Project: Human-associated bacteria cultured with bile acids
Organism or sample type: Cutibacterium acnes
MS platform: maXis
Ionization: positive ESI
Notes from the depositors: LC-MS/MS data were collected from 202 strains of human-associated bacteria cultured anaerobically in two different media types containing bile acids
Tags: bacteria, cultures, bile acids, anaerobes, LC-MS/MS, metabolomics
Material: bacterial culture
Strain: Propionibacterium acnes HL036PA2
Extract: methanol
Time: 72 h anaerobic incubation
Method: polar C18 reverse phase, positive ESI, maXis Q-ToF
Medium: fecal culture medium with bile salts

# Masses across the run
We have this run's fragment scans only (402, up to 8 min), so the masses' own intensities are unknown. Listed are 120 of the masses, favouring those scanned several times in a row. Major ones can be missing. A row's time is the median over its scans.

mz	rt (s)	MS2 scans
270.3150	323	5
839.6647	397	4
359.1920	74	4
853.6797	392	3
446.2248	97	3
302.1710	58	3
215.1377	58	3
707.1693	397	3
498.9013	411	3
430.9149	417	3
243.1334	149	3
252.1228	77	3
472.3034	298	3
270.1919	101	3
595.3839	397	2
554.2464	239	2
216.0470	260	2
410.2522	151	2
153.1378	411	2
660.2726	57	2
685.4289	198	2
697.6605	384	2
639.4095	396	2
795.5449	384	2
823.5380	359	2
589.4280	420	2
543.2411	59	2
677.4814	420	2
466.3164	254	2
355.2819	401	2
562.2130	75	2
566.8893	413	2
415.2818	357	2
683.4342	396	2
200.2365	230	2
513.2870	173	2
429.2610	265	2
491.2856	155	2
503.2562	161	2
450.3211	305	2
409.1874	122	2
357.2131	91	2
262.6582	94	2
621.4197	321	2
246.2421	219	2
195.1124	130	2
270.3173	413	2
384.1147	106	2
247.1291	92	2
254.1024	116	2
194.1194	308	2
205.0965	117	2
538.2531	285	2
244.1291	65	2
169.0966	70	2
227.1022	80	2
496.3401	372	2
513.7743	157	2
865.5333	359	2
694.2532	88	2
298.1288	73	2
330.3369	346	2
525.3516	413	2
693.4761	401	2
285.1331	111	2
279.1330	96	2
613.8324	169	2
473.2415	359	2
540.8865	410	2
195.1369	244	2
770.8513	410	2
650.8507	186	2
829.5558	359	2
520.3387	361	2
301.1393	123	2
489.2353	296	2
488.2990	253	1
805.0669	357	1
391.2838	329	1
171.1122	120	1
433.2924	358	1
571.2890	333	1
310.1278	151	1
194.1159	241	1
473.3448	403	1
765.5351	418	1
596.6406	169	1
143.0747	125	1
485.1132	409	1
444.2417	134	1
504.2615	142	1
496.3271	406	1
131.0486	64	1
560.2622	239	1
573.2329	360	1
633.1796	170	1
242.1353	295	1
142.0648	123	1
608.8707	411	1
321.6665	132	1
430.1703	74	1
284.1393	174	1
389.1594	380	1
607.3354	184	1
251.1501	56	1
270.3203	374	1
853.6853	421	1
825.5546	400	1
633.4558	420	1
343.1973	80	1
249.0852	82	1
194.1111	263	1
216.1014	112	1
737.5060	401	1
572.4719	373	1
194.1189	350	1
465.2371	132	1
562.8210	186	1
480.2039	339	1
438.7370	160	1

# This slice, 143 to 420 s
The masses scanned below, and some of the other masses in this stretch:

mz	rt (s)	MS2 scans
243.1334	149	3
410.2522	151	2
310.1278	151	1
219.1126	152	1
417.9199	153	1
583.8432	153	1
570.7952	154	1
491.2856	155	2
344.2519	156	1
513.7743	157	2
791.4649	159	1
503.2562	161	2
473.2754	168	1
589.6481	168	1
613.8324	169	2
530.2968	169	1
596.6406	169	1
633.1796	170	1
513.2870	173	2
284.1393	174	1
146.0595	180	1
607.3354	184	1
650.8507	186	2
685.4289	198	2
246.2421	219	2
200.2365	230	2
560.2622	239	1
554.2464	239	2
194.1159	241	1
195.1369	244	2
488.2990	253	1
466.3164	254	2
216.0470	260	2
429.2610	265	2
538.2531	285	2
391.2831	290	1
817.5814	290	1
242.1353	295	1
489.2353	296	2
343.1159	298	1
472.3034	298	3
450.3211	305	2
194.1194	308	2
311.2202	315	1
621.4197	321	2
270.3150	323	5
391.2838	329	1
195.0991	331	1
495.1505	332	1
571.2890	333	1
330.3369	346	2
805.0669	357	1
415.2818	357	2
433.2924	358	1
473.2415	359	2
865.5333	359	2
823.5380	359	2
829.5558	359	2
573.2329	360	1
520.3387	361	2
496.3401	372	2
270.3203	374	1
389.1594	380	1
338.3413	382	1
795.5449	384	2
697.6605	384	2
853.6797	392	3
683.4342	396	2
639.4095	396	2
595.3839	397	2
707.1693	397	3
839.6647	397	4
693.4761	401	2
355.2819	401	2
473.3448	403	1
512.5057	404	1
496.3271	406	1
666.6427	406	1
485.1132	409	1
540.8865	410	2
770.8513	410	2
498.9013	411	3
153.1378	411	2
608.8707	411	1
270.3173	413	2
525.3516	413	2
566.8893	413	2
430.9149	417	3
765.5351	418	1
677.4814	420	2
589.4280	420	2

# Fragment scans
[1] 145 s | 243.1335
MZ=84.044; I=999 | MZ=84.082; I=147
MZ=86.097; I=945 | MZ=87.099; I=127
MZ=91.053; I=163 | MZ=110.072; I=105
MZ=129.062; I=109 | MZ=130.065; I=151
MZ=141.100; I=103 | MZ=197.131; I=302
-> Ion C11H19N2O4+, likely [M+H]+ of C11H18N2O4; structure open. Confidence 0.79. Class: Carboxylic acids and derivatives.
Peaks: m/z 130.065 C9H8N+; m/z 86.097 C5H12N+; m/z 84.044 C4H6NO+

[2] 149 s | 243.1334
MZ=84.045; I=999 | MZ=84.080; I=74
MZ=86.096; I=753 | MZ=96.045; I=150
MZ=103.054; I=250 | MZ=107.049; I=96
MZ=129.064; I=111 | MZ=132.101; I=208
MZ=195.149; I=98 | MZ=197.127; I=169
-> The ion is C11H19N2O4+. Confidence 1.00. Class: Carboxylic acids and derivatives.
Peaks: m/z 197.127 C10H17N2O2+; m/z 132.101 C6H14NO2+; m/z 107.049 C7H7O+; m/z 103.054 C8H7+; m/z 96.045 C5H6NO+; m/z 86.096 C5H12N+; m/z 84.080 C5H10N+; m/z 84.045 C4H6NO+

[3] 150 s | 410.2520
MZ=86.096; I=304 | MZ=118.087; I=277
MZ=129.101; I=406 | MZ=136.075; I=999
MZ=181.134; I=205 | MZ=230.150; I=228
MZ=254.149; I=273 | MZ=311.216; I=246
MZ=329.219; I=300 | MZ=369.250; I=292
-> By mass alone: 86.096 C5H12N+. Often a marker: 86.096 (leucine or isoleucine immonium); isomers are possible. No formula scored well. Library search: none.

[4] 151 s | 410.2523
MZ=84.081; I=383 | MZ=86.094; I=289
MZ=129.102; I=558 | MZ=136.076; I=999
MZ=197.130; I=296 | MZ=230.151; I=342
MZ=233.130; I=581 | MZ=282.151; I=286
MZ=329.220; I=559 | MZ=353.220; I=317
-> By mass alone: 136.076 C8H10NO+, 84.081 C5H10N+. Often a marker: 136.076 (tyrosine immonium), 84.081 (lysine or pipecolate immonium); isomers are possible. No formula scored well. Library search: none.

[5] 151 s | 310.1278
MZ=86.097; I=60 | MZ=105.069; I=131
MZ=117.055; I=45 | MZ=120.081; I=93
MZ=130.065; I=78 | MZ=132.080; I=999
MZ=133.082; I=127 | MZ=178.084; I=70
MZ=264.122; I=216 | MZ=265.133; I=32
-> Ion C15H20NO6+, likely [M+H]+ of C15H19NO6; structure open. Confidence 0.96. Class: Carboxylic acids and derivatives.
Peaks: m/z 264.122 C14H18NO4+; m/z 132.080 C9H10N+; m/z 130.065 C9H8N+; m/z 120.081 C8H10N+; m/z 117.055 C5H9O3+; m/z 105.069 C8H9+; m/z 86.097 C5H12N+

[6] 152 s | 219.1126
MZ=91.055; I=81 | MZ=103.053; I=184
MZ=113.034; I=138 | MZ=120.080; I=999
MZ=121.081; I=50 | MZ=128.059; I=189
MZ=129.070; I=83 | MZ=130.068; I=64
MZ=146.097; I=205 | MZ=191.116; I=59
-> Ion C12H15N2O2+, likely [M+H]+ of C12H14N2O2; structure open. Confidence 0.95. Class: Carboxylic acids and derivatives.
Chance of each structure for C12H14N2O2 [M+H]+: Cyclo(L-Phe-Ala), CC1NC(=O)C(Cc2ccccc2)NC1=O 45%; none of these 55%
Peaks: m/z 146.097 C10H12N+; m/z 129.070 C10H9+; m/z 120.080 C8H10N+; m/z 113.034 C4H5N2O2+; m/z 103.053 C8H7+; m/z 91.055 C7H7+

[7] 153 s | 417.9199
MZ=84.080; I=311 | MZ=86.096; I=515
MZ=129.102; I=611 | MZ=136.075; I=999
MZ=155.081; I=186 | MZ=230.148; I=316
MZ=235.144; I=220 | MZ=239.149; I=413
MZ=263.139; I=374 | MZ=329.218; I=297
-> By mass alone: 136.075 C8H10NO+, 86.096 C5H12N+, 84.080 C5H10N+. Often a marker: 136.075 (tyrosine immonium), 86.096 (leucine or isoleucine immonium), 84.080 (lysine or pipecolate immonium); isomers are possible. No formula scored well. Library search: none.

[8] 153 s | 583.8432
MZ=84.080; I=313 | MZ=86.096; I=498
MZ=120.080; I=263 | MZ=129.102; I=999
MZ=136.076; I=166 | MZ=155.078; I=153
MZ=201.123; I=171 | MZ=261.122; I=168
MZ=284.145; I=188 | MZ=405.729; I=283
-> By mass alone: 136.076 C8H10NO+, 129.102 C6H13N2O+, 120.080 C8H10N+, 86.096 C5H12N+, 84.080 C5H10N+. Often a marker: 136.076 (tyrosine immonium), 120.080 (phenylalanine immonium), 86.096 (leucine or isoleucine immonium); isomers are possible. No formula scored well. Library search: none.

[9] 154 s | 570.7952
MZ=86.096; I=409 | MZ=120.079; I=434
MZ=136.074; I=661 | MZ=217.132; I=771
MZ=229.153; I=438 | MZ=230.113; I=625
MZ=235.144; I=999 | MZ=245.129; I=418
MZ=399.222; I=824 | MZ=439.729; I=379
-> By mass alone: 86.096 C5H12N+. Often a marker: 86.096 (leucine or isoleucine immonium); isomers are possible. No formula scored well. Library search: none.

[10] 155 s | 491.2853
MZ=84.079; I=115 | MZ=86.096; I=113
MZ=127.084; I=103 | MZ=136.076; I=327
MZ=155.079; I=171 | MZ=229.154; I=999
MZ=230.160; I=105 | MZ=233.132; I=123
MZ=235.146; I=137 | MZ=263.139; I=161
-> Best ion formula, uncertain: C25H39N4O6+. Confidence 0.59.
Chance of each structure for C25H38N4O6 [M+H]+: tyrosyl-l-valyl-l-prolyl-l-leucine, CC(C)CC(NC(=O)C1CCCN1C(=O)C(NC(=O)C(N)Cc1ccc(O)cc1)C(C)C)C(=O)O 34%; none of these 66%
Peaks: m/z 263.139 C14H19N2O3+; m/z 233.132 C18H17+; m/z 229.154 C11H21N2O3+; m/z 136.076 C8H10NO+; m/z 86.096 C5H12N+

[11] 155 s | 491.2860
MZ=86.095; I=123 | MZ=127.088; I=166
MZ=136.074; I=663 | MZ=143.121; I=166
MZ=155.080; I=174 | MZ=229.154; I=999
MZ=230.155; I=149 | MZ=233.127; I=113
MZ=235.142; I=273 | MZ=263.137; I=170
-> Best ion formula, uncertain: C25H39N4O6+. Confidence 0.64.
Chance of each structure for C25H38N4O6 [M+H]+: tyrosyl-l-valyl-l-prolyl-l-leucine, CC(C)CC(NC(=O)C1CCCN1C(=O)C(NC(=O)C(N)Cc1ccc(O)cc1)C(C)C)C(=O)O 23%; none of these 77%
Peaks: m/z 263.137 C14H19N2O3+; m/z 235.142 C13H19N2O2+; m/z 233.127 C13H17N2O2+; m/z 229.154 C11H21N2O3+; m/z 136.074 C6H8N4+•

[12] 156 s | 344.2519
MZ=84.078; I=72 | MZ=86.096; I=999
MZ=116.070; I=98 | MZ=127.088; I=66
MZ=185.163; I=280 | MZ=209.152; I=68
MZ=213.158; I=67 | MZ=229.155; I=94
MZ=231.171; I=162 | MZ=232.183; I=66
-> By mass alone: 116.070 C5H10NO2+, 86.096 C5H12N+. Often a marker: 86.096 (leucine or isoleucine immonium); isomers are possible. No formula scored well. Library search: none.

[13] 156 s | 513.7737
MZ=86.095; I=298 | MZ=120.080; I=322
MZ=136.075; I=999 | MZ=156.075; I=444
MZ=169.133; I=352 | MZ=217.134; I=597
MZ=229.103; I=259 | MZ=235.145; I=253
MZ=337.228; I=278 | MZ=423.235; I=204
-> By mass alone: 120.080 C8H10N+, 86.095 C5H12N+. Often a marker: 120.080 (phenylalanine immonium), 86.095 (leucine or isoleucine immonium); isomers are possible. No formula scored well. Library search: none.

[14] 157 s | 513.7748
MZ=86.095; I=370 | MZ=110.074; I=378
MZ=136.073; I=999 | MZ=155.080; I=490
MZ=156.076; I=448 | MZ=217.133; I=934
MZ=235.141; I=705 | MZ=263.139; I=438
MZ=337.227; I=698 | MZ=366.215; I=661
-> By mass alone: 156.076 C6H10N3O2+. No formula scored well. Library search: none.

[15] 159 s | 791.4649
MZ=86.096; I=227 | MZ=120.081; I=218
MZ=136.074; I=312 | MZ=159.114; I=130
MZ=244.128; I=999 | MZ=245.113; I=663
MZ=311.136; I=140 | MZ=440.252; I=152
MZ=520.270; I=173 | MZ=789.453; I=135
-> By mass alone: 120.081 C8H10N+, 86.096 C5H12N+. Often a marker: 120.081 (phenylalanine immonium), 86.096 (leucine or isoleucine immonium); isomers are possible. No formula scored well. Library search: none.

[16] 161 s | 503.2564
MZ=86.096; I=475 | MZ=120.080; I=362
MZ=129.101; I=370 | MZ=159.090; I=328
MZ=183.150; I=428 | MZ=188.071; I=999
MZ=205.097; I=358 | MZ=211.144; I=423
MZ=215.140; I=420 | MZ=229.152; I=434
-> By mass alone: 120.080 C8H10N+, 86.096 C5H12N+. Often a marker: 120.080 (phenylalanine immonium), 86.096 (leucine or isoleucine immonium); isomers are possible. No formula scored well. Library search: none.

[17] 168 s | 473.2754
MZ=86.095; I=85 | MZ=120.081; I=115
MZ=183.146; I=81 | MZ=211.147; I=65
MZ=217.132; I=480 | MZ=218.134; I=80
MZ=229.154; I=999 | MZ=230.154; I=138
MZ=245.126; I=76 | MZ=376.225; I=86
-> Ion C25H37N4O5+, likely [M+H]+ of C25H36N4O5; structure open. Confidence 0.95.
Chance of each structure for C25H36N4O5 [M+H]+: CCC(C)C(NC(=O)C1CCCN1C(=O)C(Cc1ccccc1)NC(=O)C1CCCN1)C(=O)O (in silico) 19%; CC(C)CC(NC(=O)C1CCCN1C(=O)C(Cc1ccccc1)NC(=O)C1CCCN1)C(=O)O (in silico) 3%; none of these 78%
Peaks: m/z 230.154 C15H20NO+; m/z 229.154 C11H21N2O3+; m/z 217.132 C13H17N2O+; m/z 211.147 C16H19+; m/z 120.081 C8H10N+

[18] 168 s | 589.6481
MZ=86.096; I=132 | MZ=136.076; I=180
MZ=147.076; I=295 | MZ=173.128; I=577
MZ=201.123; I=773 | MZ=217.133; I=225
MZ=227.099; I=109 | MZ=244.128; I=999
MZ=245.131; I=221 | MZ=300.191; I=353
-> By mass alone: 136.076 C8H10NO+, 86.096 C5H12N+. Often a marker: 136.076 (tyrosine immonium); isomers are possible. No formula scored well. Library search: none.

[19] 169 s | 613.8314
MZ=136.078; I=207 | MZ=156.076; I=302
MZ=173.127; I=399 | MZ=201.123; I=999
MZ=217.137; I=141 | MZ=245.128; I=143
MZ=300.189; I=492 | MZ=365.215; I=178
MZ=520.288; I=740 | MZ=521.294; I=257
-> By mass alone: 156.076 C6H10N3O2+. No formula scored well. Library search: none.

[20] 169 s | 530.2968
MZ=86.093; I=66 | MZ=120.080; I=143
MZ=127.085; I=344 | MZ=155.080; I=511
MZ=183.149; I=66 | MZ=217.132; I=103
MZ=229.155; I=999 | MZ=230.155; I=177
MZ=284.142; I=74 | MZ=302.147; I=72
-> Ion C27H40N5O6+, likely [M+H]+ of C27H39N5O6; structure open. Confidence 0.94. Class: Polypeptides.
Chance of each structure for C27H39N5O6 [M+H]+: CCC(C)C(NC(=O)C1CCCN1C(=O)C(Cc1ccccc1)NC(=O)C1CCCN1C(=O)CN)C(=O)O 49%; CC(C)CC(NC(=O)C1CCCN1C(=O)C(Cc1ccccc1)NC(=O)C1CCCN1C(=O)CN)C(=O)O 21%; none of these 30%
Peaks: m/z 284.142 C21H18N+; m/z 229.155 C11H21N2O3+; m/z 217.132 C13H17N2O+; m/z 183.149 C10H19N2O+; m/z 155.080 C7H11N2O2+; m/z 127.085 C6H11N2O+; m/z 120.080 C8H10N+

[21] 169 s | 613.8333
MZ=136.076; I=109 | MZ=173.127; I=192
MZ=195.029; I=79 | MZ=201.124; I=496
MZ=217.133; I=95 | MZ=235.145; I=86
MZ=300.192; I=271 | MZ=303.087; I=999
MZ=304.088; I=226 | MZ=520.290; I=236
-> By mass alone: 136.076 C8H10NO+. No formula scored well. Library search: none.

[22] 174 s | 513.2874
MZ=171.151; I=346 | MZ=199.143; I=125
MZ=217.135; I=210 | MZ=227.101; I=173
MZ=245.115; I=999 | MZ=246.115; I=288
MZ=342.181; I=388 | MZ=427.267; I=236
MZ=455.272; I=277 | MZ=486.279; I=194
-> No formula scored well. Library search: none.

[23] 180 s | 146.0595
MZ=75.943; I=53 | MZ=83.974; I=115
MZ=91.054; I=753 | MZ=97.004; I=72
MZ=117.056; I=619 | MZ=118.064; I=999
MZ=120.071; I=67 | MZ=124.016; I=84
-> The ion is C9H8NO+. Confidence 1.00.
Peaks: m/z 118.064 C8H8N+; m/z 117.056 C8H7N+•; m/z 91.054 C7H7+

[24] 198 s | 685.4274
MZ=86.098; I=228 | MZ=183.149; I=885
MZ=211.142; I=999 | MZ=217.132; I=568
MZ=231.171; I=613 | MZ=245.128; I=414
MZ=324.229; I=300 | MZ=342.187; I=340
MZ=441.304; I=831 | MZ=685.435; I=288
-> Ion C36H57N6O7+, likely [M+H]+ of C36H56N6O7; structure open. Confidence 0.94. Class: Polypeptides.
Peaks: m/z 441.304 C22H41N4O5+; m/z 342.187 C15H26N4O5+•; m/z 245.128 C14H17N2O2+; m/z 231.171 C11H23N2O3+; m/z 217.132 C13H17N2O+; m/z 183.149 C10H19N2O+

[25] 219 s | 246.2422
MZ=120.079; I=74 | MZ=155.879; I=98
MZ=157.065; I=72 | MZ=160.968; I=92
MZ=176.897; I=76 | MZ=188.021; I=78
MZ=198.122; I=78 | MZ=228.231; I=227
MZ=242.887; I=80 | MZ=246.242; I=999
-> Best ion formula, uncertain: C14H32NO2+.

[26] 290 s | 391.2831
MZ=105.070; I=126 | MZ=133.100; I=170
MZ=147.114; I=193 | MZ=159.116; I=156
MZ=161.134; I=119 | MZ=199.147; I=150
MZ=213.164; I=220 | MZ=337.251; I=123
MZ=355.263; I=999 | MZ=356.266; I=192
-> The ion is C24H39O4+. Confidence 1.00. Class: Steroids and steroid derivatives.
Peaks: m/z 355.263 C24H35O2+; m/z 337.251 C24H33O+; m/z 213.164 C16H21+; m/z 199.147 C15H19+; m/z 159.116 C12H15+; m/z 105.070 C8H9+

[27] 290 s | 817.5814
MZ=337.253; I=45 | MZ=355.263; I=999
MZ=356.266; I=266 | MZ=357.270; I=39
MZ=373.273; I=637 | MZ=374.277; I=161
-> The ion is C48H81O10+. Confidence 1.00. Class: Steroids and steroid derivatives.
Peaks: m/z 373.273 C24H37O3+; m/z 355.263 C24H35O2+; m/z 337.253 C24H33O+

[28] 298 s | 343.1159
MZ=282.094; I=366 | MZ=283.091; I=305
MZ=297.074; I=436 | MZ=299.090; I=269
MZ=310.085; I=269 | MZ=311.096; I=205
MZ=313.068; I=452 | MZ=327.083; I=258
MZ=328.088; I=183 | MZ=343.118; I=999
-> The ion is C19H19O6+. This scan alone may not settle the call.

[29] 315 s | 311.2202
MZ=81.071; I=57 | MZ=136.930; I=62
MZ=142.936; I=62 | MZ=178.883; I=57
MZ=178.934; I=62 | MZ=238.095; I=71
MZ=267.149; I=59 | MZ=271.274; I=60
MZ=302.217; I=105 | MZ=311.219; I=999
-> Best ion formula, uncertain: C16H32NaO4+. This ion alone may not settle the call.

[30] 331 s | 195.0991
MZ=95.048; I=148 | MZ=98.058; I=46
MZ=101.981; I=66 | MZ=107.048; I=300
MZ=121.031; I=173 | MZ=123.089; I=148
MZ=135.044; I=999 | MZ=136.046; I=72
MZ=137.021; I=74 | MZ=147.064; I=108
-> Best ion formula, uncertain: C9H16NaO3+. This scan alone may not settle the call. Much of the strong signal is not assigned to this ion.

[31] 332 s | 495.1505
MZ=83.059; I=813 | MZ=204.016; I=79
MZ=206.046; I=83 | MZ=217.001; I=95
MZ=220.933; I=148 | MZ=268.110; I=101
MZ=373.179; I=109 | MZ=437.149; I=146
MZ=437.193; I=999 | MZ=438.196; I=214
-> By mass alone: 83.059 C4H7N2+. No formula scored well. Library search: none.

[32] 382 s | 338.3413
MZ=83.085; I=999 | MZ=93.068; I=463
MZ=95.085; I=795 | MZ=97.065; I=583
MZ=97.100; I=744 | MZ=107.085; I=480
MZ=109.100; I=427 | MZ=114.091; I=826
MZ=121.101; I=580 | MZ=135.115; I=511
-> Level 3: C22H43NO | [M+H]+ | FA 22:1 amide or isomer. Belongs to fatty acid amide.
Peaks: m/z 135.115 C10H15+; m/z 121.101 C9H13+; m/z 114.091 C6H12NO+; m/z 109.100 C8H13+; m/z 107.085 C8H11+; m/z 97.100 C7H13+; m/z 97.065 C6H9O+; m/z 95.085 C7H11+; m/z 83.085 C6H11+

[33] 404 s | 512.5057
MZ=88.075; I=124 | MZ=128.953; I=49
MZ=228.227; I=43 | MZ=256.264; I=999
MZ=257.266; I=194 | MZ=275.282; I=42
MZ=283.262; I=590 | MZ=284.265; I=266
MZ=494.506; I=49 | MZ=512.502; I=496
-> The ion is C32H66NO3+. This scan alone may not settle the call.

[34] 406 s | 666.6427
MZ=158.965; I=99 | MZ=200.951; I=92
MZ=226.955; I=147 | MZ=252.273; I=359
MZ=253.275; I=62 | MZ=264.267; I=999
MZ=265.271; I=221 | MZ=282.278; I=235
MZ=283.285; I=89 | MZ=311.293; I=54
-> Probably Cer 42:1;O3, C42H83NO4, as [M+H]+. Confidence 0.76.
Peaks: m/z 311.293 C20H39O2+; m/z 282.278 C18H36NO+; m/z 264.267 C18H34N+

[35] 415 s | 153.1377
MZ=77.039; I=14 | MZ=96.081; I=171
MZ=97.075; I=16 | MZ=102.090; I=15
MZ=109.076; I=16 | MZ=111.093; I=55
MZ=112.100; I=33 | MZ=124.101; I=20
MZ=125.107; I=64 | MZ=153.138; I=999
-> The ion is C9H17N2+. Confidence 1.00. Class: Azepanes.
Peaks: m/z 153.138 C9H17N2+ (precursor); m/z 125.107 C7H13N2+; m/z 109.076 C6H9N2+; m/z 97.075 C5H9N2+; m/z 96.081 C6H10N+; m/z 77.039 C6H5+

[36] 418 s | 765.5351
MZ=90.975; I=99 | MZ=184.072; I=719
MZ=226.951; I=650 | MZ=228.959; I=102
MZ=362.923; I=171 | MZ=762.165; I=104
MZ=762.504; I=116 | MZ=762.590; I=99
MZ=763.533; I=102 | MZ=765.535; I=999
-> Best ion formula, uncertain: C39H78N2O10P+. This scan alone may not settle the call.

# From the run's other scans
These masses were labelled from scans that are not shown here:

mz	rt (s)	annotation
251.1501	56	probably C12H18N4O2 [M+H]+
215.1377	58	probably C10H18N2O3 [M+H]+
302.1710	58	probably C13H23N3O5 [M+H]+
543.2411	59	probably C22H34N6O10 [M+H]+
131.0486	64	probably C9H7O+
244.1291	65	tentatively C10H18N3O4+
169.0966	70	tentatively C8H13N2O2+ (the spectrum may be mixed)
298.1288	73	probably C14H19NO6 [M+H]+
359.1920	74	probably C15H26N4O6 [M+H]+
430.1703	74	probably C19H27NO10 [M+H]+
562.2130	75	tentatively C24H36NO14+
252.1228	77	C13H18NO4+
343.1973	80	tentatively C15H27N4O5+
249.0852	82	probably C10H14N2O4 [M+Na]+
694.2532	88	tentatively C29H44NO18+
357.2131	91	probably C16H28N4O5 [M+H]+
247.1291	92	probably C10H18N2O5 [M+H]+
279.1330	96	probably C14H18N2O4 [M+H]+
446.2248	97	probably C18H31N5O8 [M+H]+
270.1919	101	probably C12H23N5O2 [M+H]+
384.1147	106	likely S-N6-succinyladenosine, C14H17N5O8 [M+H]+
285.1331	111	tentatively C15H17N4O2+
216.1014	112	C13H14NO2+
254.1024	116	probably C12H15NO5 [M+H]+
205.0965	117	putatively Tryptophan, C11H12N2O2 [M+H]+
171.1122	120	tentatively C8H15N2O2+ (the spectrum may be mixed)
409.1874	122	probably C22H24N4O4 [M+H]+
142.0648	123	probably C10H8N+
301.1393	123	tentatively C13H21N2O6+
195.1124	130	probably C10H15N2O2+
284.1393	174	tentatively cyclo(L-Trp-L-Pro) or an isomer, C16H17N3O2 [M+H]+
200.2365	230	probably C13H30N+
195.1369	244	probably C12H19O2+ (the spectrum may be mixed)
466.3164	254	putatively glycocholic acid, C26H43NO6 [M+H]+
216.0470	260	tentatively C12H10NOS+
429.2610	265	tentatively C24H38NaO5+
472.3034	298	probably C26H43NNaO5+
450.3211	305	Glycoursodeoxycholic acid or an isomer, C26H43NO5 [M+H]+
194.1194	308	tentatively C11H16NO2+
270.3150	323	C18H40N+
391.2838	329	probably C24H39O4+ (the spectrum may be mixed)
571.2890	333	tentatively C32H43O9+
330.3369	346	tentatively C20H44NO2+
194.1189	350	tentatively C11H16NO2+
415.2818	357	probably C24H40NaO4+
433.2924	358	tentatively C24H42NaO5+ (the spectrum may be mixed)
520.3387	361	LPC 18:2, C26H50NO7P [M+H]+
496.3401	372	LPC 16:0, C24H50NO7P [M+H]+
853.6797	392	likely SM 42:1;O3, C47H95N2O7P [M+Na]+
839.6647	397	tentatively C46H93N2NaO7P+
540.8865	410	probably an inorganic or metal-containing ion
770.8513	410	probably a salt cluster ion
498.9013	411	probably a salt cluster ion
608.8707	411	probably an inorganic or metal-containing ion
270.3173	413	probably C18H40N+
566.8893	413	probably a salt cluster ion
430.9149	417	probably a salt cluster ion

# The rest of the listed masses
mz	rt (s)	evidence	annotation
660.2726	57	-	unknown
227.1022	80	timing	probably [M+H]+ of the molecule that gives 249.0852 (C10H14N2O4)
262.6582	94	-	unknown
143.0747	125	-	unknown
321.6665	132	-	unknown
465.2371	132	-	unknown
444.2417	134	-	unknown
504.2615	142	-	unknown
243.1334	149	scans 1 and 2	probably C11H18N2O4 [M+H]+
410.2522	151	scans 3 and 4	unknown
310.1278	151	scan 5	probably C15H19NO6 [M+H]+
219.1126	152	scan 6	probably C12H14N2O2 [M+H]+
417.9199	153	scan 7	unknown
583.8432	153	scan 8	unknown
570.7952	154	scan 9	unknown
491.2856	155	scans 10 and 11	tentatively C25H39N4O6+
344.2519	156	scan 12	unknown
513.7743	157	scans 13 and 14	unknown
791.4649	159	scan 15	unknown
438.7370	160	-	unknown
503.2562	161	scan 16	unknown
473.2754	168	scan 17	probably C25H36N4O5 [M+H]+
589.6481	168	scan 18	unknown
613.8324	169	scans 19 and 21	unknown
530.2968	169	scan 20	probably C27H39N5O6 [M+H]+
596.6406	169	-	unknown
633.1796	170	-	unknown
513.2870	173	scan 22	unknown
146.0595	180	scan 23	C9H8NO+
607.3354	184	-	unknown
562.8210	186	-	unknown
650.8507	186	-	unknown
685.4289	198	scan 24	probably C36H56N6O7 [M+H]+
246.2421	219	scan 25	tentatively C14H32NO2+
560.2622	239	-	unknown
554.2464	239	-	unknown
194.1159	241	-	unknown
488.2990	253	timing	probably [M+Na]+ of the molecule that gives 466.3164 (putatively glycocholic acid)
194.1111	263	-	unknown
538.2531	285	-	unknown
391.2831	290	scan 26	C24H39O4+
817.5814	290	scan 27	C48H81O10+
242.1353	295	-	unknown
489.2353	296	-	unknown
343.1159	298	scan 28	probably C19H19O6+
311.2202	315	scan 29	tentatively C16H32NaO4+
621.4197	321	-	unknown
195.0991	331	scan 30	tentatively C9H16NaO3+ (the spectrum may be mixed)
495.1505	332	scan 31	unknown
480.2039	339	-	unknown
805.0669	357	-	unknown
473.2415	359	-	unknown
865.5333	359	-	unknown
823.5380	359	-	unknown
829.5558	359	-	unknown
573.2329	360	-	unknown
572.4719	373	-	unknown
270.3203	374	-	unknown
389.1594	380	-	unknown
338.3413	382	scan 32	tentatively FA 22:1 amide or an isomer, C22H43NO [M+H]+, usually a lab contaminant
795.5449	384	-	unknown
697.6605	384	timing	probably [2M+Na]+ of the molecule that gives 338.3413 (tentatively FA 22:1 amide or an isomer), usually a lab contaminant
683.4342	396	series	probably an ethoxylated polymer, one of a series with steps of C2H4O
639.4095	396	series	probably an ethoxylated polymer, one of a series with steps of C2H4O
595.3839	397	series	probably an ethoxylated polymer, one of a series with steps of C2H4O
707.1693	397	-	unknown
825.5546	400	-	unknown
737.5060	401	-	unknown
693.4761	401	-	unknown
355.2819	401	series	probably an ethoxylated polymer, one of a series with steps of C2H4O
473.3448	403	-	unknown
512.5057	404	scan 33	probably C32H66NO3+
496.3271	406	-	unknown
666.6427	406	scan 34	likely Cer 42:1;O3, C42H83NO4 [M+H]+
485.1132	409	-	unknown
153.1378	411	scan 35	C9H17N2+
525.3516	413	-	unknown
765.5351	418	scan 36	tentatively C39H78N2O10P+
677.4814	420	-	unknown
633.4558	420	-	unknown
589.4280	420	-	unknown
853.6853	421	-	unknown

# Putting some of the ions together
- At 82 s, 2 masses probably come from one molecule, C10H14N2O4: 249.0852 [M+Na]+ and 227.1022 [M+H]+.
- At 254 s, 2 masses probably come from one molecule, putatively glycocholic acid (C26H43NO6): 466.3164 [M+H]+ and 488.2990 [M+Na]+.
- At 382 s, 2 masses probably come from one molecule, tentatively FA 22:1 amide or an isomer (C22H43NO), usually a lab contaminant: 338.3413 [M+H]+ and 697.6605 [2M+Na]+.